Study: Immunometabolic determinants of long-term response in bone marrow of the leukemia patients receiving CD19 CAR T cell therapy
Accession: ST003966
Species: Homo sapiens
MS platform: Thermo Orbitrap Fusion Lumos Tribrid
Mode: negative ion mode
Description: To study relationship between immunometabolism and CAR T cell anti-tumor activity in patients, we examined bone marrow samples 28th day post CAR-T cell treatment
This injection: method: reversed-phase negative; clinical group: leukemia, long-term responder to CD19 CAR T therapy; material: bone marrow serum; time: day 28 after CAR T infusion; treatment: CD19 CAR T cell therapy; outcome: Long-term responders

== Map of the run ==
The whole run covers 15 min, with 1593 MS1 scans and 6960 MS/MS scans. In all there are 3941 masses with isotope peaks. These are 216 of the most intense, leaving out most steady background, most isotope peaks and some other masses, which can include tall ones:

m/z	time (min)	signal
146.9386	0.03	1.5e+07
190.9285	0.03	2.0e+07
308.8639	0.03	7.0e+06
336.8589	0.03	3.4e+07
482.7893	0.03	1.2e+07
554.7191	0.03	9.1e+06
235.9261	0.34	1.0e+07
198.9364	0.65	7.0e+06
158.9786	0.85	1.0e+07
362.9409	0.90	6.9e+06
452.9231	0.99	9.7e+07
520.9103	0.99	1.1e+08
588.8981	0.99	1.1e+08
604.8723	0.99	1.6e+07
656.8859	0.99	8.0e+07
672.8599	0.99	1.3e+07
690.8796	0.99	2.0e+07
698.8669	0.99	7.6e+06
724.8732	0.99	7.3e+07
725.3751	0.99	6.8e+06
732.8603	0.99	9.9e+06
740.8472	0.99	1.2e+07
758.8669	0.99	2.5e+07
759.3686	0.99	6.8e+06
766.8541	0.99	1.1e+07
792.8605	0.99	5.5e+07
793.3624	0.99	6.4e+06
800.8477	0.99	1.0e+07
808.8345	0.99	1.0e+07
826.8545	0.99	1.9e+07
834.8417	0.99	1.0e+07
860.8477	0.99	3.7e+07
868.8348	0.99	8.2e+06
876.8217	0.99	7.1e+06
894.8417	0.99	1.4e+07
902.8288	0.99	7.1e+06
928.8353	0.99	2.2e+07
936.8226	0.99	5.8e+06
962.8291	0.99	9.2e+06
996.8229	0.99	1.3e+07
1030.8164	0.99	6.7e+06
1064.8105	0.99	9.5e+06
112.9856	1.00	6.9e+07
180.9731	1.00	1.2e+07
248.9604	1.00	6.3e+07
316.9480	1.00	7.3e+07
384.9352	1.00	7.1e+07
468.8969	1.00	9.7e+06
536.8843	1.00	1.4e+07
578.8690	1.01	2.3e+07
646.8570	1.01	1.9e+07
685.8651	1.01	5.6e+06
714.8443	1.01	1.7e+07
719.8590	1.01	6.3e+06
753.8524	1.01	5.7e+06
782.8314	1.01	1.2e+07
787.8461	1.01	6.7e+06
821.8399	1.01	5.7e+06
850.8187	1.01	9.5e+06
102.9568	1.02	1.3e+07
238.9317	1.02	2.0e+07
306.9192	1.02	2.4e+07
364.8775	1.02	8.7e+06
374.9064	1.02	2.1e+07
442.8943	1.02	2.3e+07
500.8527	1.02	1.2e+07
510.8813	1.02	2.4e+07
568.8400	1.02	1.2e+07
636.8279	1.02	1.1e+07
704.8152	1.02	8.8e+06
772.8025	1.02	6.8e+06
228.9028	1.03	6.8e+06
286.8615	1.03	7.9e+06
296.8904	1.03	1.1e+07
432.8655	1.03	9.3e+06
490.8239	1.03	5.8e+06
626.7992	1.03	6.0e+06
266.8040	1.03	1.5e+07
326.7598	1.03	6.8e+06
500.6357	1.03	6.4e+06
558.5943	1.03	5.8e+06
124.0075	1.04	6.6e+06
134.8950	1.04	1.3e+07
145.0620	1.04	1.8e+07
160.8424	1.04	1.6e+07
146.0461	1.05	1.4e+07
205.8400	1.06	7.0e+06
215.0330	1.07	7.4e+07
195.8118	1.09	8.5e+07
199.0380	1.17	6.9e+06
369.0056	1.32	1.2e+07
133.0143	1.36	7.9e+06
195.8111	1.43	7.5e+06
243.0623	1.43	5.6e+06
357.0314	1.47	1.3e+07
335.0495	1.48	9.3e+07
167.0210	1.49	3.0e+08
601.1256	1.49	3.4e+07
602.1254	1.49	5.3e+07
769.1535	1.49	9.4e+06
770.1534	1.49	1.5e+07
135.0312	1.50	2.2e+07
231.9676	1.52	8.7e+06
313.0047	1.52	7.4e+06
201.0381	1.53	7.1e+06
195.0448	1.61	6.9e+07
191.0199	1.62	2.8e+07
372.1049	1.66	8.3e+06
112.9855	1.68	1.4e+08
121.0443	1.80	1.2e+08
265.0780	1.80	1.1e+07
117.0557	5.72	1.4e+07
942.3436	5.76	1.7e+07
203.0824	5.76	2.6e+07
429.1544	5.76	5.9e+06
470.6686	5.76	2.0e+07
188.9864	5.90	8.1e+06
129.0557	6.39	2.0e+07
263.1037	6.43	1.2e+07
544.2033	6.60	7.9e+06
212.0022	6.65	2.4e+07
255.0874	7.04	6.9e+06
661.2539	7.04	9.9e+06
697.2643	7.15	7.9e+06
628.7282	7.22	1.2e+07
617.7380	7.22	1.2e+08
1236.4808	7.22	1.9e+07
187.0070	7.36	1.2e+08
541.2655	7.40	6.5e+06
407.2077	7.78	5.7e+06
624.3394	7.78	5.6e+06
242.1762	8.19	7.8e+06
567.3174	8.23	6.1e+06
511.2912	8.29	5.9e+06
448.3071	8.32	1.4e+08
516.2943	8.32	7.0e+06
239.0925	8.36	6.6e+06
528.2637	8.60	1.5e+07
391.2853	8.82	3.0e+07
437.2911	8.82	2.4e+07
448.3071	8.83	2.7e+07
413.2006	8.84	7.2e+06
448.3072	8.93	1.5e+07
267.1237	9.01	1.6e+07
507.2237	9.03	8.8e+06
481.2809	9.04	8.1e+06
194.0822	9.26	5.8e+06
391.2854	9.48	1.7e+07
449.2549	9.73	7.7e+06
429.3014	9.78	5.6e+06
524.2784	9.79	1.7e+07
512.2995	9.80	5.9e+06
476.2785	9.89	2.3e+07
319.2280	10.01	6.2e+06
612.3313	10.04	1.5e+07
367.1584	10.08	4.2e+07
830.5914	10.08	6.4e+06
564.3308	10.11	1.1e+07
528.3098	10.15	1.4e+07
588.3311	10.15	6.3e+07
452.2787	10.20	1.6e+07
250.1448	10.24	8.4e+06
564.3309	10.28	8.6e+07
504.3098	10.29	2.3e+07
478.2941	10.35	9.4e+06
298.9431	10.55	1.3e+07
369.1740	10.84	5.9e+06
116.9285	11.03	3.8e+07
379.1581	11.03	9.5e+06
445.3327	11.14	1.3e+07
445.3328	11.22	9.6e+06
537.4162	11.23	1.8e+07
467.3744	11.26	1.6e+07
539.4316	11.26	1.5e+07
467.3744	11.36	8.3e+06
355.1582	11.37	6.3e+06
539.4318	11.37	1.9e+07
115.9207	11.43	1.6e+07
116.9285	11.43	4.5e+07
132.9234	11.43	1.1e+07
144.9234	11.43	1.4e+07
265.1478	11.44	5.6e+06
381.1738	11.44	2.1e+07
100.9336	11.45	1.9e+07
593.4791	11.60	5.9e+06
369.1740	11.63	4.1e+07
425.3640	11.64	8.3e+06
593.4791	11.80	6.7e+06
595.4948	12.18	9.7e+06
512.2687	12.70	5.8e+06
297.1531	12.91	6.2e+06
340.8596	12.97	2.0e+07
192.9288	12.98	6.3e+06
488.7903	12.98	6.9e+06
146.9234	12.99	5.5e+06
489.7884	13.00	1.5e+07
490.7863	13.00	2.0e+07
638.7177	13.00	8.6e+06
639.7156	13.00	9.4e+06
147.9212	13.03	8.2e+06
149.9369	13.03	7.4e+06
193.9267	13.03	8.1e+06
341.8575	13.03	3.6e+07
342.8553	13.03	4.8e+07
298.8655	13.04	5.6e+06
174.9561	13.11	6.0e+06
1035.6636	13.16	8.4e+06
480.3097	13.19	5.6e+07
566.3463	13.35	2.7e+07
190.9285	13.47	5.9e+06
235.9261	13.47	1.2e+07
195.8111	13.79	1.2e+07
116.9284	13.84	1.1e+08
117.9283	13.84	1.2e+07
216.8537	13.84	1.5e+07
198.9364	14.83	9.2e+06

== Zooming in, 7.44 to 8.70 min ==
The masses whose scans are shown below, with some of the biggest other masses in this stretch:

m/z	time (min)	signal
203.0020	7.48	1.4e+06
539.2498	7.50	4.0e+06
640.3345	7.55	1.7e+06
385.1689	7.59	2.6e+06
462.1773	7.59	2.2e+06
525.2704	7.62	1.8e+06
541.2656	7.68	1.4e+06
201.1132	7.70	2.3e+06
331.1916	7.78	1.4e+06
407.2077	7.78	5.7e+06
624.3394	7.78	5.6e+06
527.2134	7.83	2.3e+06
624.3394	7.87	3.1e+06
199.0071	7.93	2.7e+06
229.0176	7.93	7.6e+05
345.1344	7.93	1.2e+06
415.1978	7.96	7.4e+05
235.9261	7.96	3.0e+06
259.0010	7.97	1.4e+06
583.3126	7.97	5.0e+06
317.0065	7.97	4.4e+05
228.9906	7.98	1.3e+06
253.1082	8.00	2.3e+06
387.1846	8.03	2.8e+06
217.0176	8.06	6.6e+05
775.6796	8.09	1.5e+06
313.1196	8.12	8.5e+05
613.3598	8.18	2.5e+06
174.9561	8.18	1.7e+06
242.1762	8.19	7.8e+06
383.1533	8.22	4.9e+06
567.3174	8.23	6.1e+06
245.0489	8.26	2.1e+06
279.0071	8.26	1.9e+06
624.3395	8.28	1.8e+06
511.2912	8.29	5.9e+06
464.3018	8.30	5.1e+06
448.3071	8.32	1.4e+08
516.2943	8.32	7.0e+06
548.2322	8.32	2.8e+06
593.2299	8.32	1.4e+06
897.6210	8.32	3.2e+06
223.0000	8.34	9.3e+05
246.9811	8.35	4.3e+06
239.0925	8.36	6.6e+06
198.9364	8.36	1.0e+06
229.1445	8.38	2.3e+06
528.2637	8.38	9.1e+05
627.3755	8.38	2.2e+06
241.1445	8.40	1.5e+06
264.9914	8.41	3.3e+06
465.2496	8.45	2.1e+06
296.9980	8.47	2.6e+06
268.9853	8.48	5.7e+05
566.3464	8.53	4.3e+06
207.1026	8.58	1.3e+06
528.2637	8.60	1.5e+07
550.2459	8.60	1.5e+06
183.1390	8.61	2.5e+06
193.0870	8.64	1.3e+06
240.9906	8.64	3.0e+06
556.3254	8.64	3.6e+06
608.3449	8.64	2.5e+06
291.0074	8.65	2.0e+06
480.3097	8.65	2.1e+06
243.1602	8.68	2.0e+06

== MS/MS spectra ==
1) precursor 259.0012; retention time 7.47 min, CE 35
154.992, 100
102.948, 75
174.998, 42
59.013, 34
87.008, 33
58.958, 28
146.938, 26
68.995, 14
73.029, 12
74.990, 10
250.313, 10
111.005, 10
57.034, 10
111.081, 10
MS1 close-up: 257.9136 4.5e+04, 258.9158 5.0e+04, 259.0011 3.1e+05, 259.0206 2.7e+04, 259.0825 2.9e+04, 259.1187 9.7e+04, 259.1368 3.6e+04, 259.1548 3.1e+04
No formula scored well. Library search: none.

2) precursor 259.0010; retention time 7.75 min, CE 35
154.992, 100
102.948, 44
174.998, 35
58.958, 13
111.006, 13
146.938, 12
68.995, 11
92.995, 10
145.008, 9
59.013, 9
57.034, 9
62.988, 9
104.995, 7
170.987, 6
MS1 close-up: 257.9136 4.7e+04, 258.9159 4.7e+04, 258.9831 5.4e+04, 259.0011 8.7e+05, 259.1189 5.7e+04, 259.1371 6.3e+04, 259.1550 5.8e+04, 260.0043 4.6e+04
No formula scored well. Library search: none.

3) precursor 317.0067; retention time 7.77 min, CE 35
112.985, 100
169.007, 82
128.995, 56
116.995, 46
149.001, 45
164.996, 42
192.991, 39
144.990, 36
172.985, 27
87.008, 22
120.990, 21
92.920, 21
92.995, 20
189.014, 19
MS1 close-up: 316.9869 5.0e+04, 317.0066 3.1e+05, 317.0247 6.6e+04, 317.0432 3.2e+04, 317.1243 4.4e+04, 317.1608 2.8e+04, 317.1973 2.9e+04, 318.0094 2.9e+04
Formula candidates: C10H5F3N4O3P-, score 0.56. Under C10H5F3N4O3P-: peaks explained: 116.995 C5F3-, 92.995 C3F3-. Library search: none. The spectrum may be mixed.

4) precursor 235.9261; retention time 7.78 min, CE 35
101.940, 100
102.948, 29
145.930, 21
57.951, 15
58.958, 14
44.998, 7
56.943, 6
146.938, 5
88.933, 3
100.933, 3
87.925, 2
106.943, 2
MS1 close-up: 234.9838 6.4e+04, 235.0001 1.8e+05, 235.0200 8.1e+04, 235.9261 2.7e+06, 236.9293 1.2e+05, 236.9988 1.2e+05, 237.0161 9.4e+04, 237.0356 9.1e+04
Likely inorganic or metal-containing ion.

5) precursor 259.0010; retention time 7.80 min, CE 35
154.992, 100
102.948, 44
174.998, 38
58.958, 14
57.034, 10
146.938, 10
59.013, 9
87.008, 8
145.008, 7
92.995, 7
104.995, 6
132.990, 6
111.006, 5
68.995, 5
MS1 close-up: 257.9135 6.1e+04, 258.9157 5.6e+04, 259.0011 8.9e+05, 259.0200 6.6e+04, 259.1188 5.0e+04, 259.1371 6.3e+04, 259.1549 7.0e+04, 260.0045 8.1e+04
No formula scored well. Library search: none.

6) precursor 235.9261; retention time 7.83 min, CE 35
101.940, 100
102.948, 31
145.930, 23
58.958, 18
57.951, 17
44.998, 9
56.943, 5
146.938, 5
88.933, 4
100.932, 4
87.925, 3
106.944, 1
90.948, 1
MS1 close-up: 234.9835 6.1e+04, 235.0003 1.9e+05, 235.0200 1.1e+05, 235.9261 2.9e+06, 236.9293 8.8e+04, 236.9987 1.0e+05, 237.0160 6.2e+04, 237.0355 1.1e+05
Likely inorganic or metal-containing ion.

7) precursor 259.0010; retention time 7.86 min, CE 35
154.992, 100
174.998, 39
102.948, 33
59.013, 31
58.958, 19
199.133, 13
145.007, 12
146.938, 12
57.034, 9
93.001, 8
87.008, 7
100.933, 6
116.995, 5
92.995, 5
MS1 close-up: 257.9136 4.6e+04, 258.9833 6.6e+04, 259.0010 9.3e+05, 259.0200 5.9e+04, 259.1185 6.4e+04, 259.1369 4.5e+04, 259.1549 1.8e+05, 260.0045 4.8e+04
No formula scored well. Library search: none.

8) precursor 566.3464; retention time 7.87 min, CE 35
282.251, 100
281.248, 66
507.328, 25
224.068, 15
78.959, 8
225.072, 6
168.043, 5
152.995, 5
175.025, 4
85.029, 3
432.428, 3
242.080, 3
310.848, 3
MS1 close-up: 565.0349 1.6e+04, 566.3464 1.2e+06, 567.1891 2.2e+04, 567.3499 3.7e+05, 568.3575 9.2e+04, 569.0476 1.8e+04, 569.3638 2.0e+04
Composition C27H53NO9P-; not identified further. Much of the strong signal is not assigned to this ion.

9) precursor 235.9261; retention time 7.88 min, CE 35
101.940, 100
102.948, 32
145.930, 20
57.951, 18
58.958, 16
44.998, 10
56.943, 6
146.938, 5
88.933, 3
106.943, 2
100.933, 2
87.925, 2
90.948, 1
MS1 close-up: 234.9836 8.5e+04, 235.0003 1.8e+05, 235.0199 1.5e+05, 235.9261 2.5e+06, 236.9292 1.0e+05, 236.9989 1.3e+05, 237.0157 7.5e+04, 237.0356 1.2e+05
Likely inorganic or metal-containing ion.

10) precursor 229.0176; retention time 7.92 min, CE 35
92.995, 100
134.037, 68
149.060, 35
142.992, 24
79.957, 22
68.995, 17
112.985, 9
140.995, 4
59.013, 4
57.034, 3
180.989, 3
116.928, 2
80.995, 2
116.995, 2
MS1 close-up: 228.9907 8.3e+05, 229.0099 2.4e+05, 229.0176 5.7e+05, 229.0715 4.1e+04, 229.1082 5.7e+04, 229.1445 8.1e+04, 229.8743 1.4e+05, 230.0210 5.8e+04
C9H9O5S-; most likely C9H10O5S as [M-H]-. No structure assigned. Much of the strong signal is not assigned to this ion. The spectrum may be mixed.

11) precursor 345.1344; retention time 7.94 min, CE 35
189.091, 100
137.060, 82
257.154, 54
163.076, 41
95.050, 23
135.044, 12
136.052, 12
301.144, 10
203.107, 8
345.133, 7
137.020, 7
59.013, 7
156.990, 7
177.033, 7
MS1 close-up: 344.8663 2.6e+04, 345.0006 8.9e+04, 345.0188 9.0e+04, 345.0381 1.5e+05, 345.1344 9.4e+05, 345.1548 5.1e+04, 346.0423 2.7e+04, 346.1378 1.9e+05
C19H21O6-; most likely C19H22O6 as [M-H]-. No structure assigned.
Candidates for C19H22O6 [M-H]-, with the chance of each:
- 0.26 CC1(C)Oc2cc(CCC(=O)O)cc(O)c2C2C=C(C(=O)O)CCC21
- 0.12 C=C(C)C1CCC(C(=O)O)=CC1c1c(O)cc(CCC(=O)O)cc1O
- 0.10 C=C(C)C1(O)OC2CC3(C)OC(=CC3=O)C(C)=CC3OC(=O)C1(C)C32
- 0.52 other
Assigned peaks:
- 59.013: C2H3O2-
- 95.050: C6H7O-
- 135.044: C8H7O2-
- 136.052: C8H8O2-•
- 137.060: C8H9O2-
- 163.076: C10H11O2-
- 189.091: C12H13O2-
- 203.107: C13H15O2-
- 257.154: C17H21O2- (C2O4 lost)
- 301.144: C18H21O4- (CO2 lost)
- 345.133: C19H21O6- precursor

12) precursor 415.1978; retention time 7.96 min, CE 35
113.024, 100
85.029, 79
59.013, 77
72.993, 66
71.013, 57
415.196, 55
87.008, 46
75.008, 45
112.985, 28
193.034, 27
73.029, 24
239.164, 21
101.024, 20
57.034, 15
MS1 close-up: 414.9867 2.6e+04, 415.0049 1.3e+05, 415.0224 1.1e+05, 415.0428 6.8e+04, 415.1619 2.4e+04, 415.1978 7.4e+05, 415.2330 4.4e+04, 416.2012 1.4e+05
C20H31O9-; most likely C20H32O9 as [M-H]-. No structure assigned.
Assigned peaks:
- 57.034: C3H5O-
- 59.013: C2H3O2-
- 71.013: C3H3O2-
- 72.993: C2HO3-
- 73.029: C3H5O2-
- 75.008: C2H3O3-
- 85.029: C4H5O2-
- 87.008: C3H3O3-
- 101.024: C4H5O3-
- 113.024: C5H5O3-
- 193.034: C6H9O7-
- 239.164: C14H23O3-
- 415.196: C20H31O9- precursor

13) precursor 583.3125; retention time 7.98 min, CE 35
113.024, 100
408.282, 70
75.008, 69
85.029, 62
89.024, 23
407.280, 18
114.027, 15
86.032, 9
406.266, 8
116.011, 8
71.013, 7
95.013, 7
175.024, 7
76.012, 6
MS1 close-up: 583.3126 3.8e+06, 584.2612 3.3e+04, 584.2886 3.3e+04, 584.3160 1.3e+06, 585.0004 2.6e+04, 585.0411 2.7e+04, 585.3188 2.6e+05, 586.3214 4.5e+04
C30H47O11-; most likely C30H48O11 as [M-H]-. No structure assigned. Likely class: Steroids and steroid derivatives.
Assigned peaks:
- 71.013: C3H3O2-
- 75.008: C2H3O3-
- 85.029: C4H5O2-
- 89.024: C3H5O3-
- 95.013: C5H3O2-
- 113.024: C5H5O3-
- 175.024: C6H7O6-

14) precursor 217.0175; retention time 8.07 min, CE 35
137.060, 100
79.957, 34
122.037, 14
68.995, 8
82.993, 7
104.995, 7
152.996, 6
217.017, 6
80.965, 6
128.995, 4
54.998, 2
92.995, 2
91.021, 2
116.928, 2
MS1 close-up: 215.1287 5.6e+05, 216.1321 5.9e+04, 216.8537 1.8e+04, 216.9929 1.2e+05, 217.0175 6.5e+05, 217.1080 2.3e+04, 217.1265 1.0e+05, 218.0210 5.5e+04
C8H9O5S-; most likely C8H10O5S as [M-H]-. No structure assigned.
Candidates for C8H10O5S [M-H]-, with the chance of each:
- 0.26 2-methoxy-4-methylphenol sulfate, COc1cc(C)ccc1OS(=O)(=O)O
- 0.74 other
Assigned peaks:
- 80.965: HO3S-
- 122.037: C7H6O2-•
- 137.060: C8H9O2- (SO3 lost)
- 217.017: C8H9O5S- precursor

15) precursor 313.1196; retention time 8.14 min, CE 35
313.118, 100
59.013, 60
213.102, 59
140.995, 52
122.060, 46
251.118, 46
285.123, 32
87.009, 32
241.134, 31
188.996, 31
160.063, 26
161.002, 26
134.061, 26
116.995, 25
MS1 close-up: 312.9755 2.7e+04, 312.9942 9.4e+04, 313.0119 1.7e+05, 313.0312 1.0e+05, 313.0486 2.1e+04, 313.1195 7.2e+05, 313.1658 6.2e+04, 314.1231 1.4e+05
C17H17N2O4-; most likely C17H18N2O4 as [M-H]-. No structure assigned.
Candidates for C17H18N2O4 [M-H]-, with the chance of each:
- 0.27 C=CC1=C(C)C(=O)NC1=Cc1[nH]c(C=O)c(CCC(=O)O)c1C
- 0.18 C=CC1=C(C)C(=Cc2[nH]c(C=O)c(CCC(=O)O)c2C)NC1=O
- 0.55 other
Assigned peaks:
- 59.013: C2H3O2-
- 87.009: C3H3O3-
- 122.060: C7H8NO-
- 134.061: C8H8NO-
- 160.063: C9H8N2O-•
- 213.102: C13H13N2O-
- 241.134: C15H17N2O- (C2O3 lost)
- 251.118: C16H15N2O- (CH2O3 lost)
- 285.123: C16H17N2O3- (CO lost)
- 313.118: C17H17N2O4- precursor

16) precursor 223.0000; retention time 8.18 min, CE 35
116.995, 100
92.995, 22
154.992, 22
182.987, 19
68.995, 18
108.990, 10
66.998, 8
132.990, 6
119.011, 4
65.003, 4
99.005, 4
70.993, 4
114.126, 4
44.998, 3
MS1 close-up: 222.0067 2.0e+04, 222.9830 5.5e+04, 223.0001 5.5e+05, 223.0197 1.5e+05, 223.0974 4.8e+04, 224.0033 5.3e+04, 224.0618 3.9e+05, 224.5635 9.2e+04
C6H2F7O-; most likely C6H3F7O as [M-H]-. No structure assigned.
Assigned peaks:
- 66.998: C4F-
- 68.995: CF3-
- 92.995: C3F3-
- 108.990: C3F3O-
- 116.995: C5F3-
- 154.992: C5F5- (CH2F2O lost)

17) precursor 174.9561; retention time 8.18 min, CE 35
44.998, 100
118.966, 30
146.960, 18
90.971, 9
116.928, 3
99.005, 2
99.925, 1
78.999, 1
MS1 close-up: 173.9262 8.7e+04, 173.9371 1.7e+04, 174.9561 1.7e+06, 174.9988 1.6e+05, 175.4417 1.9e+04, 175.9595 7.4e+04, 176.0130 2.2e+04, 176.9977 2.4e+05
Likely inorganic or metal-containing ion.

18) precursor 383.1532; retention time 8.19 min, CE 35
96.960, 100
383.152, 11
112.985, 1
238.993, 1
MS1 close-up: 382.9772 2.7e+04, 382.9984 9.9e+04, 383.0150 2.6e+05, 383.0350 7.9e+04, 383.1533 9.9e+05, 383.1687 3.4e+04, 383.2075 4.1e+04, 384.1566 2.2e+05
C19H27O6S-; most likely C19H28O6S as [M-H]-. No structure assigned.
Candidates for C19H28O6S [M-H]-, with the chance of each:
- 0.41 3beta-sulfooxy-16alpha-hydroxy-androst-5-en-17-one, CC12CCC3C(CC=C4CC(OS(=O)(=O)O)CCC43C)C1CC(O)C2=O
- 0.04 CC12CCC3C(C(O)C=C4CC(OS(=O)(=O)O)CCC43C)C1CCC2=O
- 0.03 CC12CCC3C(CC=C4CC(O)CCC43C)C1CC(OS(=O)(=O)O)C2=O
- 0.52 other
Assigned peaks:
- 96.960: HO4S-
- 383.152: C19H27O6S- precursor

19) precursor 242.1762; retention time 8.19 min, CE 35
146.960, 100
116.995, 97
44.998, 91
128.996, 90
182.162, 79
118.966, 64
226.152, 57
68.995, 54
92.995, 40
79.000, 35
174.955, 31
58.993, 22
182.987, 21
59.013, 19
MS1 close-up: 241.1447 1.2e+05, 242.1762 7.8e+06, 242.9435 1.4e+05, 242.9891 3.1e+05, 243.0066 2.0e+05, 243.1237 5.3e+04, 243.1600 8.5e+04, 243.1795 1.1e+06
Composition C13H24NO3-; not identified further. A better scan would help confirm this. Much of the strong signal is not assigned to this ion.

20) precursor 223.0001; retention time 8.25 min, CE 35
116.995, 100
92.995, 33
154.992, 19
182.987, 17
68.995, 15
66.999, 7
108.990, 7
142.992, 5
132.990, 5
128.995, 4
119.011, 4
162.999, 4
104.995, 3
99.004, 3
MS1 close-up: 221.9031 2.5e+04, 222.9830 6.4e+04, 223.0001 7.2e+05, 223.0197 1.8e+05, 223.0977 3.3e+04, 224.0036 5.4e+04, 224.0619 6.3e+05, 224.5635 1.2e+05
Composition C6H2F7O-; not identified further.
Assigned peaks:
- 66.999: C4F-
- 68.995: CF3-
- 92.995: C3F3-
- 108.990: C3F3O-
- 116.995: C5F3-
- 142.992: C4F5- (C2H2F2O lost)

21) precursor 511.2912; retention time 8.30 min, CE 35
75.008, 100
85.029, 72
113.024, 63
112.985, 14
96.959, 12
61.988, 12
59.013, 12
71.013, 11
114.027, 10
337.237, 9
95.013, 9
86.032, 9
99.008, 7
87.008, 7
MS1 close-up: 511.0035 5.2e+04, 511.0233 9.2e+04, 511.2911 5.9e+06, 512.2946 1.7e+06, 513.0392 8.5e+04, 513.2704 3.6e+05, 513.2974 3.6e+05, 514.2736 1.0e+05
Composition C27H43O9-; not identified further.
Assigned peaks:
- 59.013: C2H3O2-
- 71.013: C3H3O2-
- 75.008: C2H3O3-
- 85.029: C4H5O2-
- 87.008: C3H3O3-
- 95.013: C5H3O2-
- 99.008: C4H3O3-
- 113.024: C5H5O3-
- 337.237: C20H33O4-

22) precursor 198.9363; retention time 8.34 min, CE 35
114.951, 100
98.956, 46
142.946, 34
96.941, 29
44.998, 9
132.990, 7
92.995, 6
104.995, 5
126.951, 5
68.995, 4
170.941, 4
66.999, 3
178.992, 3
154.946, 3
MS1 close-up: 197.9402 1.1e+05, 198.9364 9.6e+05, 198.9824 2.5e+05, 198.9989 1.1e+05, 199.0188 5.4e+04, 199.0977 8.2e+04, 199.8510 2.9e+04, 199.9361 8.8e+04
Likely inorganic or metal-containing ion.

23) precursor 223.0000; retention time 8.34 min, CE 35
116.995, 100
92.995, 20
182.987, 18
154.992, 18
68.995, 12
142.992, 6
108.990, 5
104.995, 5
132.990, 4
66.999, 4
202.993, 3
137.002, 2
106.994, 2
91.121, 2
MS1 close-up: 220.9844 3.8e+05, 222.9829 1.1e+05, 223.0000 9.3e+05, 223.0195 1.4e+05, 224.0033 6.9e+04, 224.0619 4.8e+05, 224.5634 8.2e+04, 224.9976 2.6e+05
Composition C6H2F7O-; not identified further.
Assigned peaks:
- 66.999: C4F-
- 68.995: CF3-
- 92.995: C3F3-
- 104.995: C4F3-
- 108.990: C3F3O-
- 116.995: C5F3-
- 142.992: C4F5- (C2H2F2O lost)

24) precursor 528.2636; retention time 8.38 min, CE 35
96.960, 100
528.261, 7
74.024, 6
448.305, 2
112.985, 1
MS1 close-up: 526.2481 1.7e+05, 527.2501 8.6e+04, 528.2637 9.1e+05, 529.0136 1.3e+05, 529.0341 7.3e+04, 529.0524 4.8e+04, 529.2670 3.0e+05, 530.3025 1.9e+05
C26H42NO8S-; most likely C26H43NO8S as [M-H]-. No structure assigned.
Candidates for C26H43NO8S [M-H]-, with the chance of each:
- 0.22 CC(CCC(=O)NCC(=O)O)C1CCC2C3C(O)CC4CC(OS(=O)(=O)O)CCC4(C)C3CCC12C
- 0.09 glycochenodeoxycholic acid 7-sulfate, CC(CCC(=O)NCC(=O)O)C1CCC2C3C(OS(=O)(=O)O)CC4CC(O)CCC4(C)C3CCC12C
- 0.69 other
Assigned peaks:
- 74.024: C2H4NO2-
- 96.960: HO4S-
- 528.261: C26H42NO8S- precursor

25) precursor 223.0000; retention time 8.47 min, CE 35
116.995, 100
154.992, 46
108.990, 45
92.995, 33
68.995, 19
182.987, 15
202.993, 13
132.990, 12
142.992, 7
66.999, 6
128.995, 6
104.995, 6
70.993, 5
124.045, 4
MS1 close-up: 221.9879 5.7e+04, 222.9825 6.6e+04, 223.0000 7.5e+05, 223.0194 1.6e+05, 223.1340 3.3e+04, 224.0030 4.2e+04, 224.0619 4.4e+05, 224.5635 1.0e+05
C6H2F7O-; most likely C6H3F7O as [M-H]-. No structure assigned.
Assigned peaks:
- 66.999: C4F-
- 68.995: CF3-
- 70.993: C3FO-
- 92.995: C3F3-
- 104.995: C4F3-
- 108.990: C3F3O-
- 116.995: C5F3-
- 128.995: C3HF4O- (C3HF3 lost)
- 142.992: C4F5- (C2H2F2O lost)
- 154.992: C5F5- (CH2F2O lost)
- 202.993: C6HF6O- (HF lost)

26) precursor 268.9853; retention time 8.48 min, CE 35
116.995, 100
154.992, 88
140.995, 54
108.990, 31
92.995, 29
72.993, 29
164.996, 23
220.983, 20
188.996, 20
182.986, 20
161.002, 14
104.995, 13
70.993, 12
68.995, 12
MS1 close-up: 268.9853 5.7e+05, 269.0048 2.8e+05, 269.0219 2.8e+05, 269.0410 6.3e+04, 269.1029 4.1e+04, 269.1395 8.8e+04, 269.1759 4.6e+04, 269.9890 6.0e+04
No formula scored well. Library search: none. The spectrum may be mixed.

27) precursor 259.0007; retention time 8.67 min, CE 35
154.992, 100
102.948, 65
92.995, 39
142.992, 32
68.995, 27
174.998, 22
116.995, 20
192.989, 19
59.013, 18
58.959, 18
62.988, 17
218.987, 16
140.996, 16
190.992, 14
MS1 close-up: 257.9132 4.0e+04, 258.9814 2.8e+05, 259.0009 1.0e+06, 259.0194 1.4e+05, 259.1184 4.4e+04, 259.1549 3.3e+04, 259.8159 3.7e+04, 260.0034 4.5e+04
No formula scored well. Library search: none.

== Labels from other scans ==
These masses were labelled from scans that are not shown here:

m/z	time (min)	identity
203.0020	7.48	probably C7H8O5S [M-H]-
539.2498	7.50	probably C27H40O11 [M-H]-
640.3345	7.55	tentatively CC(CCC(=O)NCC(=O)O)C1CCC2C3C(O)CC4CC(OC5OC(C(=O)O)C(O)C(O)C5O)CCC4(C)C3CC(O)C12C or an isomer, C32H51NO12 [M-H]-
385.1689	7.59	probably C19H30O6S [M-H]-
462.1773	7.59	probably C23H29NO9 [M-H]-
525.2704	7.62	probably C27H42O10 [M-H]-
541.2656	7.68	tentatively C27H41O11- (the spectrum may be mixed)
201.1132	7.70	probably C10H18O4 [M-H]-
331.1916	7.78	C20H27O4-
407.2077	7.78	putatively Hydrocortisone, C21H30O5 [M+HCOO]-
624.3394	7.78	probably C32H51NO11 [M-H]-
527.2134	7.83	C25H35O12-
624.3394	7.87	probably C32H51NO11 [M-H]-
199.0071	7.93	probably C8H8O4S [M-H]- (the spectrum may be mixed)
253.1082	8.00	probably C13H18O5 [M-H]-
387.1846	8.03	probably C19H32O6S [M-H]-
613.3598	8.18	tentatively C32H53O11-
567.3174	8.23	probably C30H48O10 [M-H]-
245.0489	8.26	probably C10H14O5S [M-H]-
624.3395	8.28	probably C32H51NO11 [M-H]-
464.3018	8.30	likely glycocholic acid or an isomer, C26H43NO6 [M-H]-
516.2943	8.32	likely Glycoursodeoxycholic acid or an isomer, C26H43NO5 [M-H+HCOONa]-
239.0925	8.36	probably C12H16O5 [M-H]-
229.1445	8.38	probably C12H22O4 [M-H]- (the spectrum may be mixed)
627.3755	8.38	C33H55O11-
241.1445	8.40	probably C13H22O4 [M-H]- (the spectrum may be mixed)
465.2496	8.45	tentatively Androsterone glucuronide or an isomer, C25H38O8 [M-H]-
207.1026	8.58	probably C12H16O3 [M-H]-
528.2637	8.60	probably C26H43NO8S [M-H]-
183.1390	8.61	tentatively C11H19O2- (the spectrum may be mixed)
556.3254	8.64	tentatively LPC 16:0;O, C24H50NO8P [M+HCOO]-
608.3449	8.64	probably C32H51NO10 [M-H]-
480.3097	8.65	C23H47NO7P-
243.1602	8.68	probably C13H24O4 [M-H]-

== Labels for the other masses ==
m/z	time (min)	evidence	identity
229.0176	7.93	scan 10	probably C9H10O5S [M-H]- (the spectrum may be mixed)
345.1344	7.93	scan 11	probably C19H22O6 [M-H]-
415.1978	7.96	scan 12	probably C20H32O9 [M-H]-
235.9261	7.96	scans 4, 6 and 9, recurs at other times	probably an inorganic or metal-containing ion (perhaps background, or a peak's tail)
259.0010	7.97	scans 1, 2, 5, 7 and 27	unlabelled
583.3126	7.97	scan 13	probably C30H48O11 [M-H]-
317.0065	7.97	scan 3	unlabelled
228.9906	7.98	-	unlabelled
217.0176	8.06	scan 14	probably C8H10O5S [M-H]-
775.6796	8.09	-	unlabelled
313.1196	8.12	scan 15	probably C17H18N2O4 [M-H]-
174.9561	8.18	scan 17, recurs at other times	probably an inorganic or metal-containing ion (perhaps background, or a peak's tail)
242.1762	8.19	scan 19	probably C13H24NO3- (the spectrum may be mixed)
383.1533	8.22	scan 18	probably C19H28O6S [M-H]-
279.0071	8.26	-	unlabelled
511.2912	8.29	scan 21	C27H43O9-
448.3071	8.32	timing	probably [M-H]- of the molecule that gives 516.2943 (likely Glycoursodeoxycholic acid or an isomer)
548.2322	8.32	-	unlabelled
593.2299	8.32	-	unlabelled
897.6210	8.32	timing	probably [2M-H]- of the molecule that gives 516.2943 (likely Glycoursodeoxycholic acid or an isomer)
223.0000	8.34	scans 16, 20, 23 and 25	probably C6H3F7O [M-H]-
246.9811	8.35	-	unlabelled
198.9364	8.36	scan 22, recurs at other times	probably an inorganic or metal-containing ion (perhaps background, or a peak's tail)
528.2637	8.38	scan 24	probably C26H43NO8S [M-H]-
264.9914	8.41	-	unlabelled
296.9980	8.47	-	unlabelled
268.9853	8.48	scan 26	unlabelled
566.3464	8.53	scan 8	probably C27H53NO9P- (the spectrum may be mixed)
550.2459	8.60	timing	probably [M+Na-2H]- of the molecule that gives 528.2637 (C26H43NO8S)
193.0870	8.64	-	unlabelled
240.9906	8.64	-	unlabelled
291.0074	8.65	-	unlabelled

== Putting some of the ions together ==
- At 8.32 min, 3 masses probably come from one molecule, likely Glycoursodeoxycholic acid or an isomer (C26H43NO5): 516.2943 [M-H+HCOONa]-, 448.3071 [M-H]- and 897.6210 [2M-H]-.
- At 8.60 min, 2 masses probably come from one molecule, C26H43NO8S: 528.2637 [M-H]- and 550.2459 [M+Na-2H]-.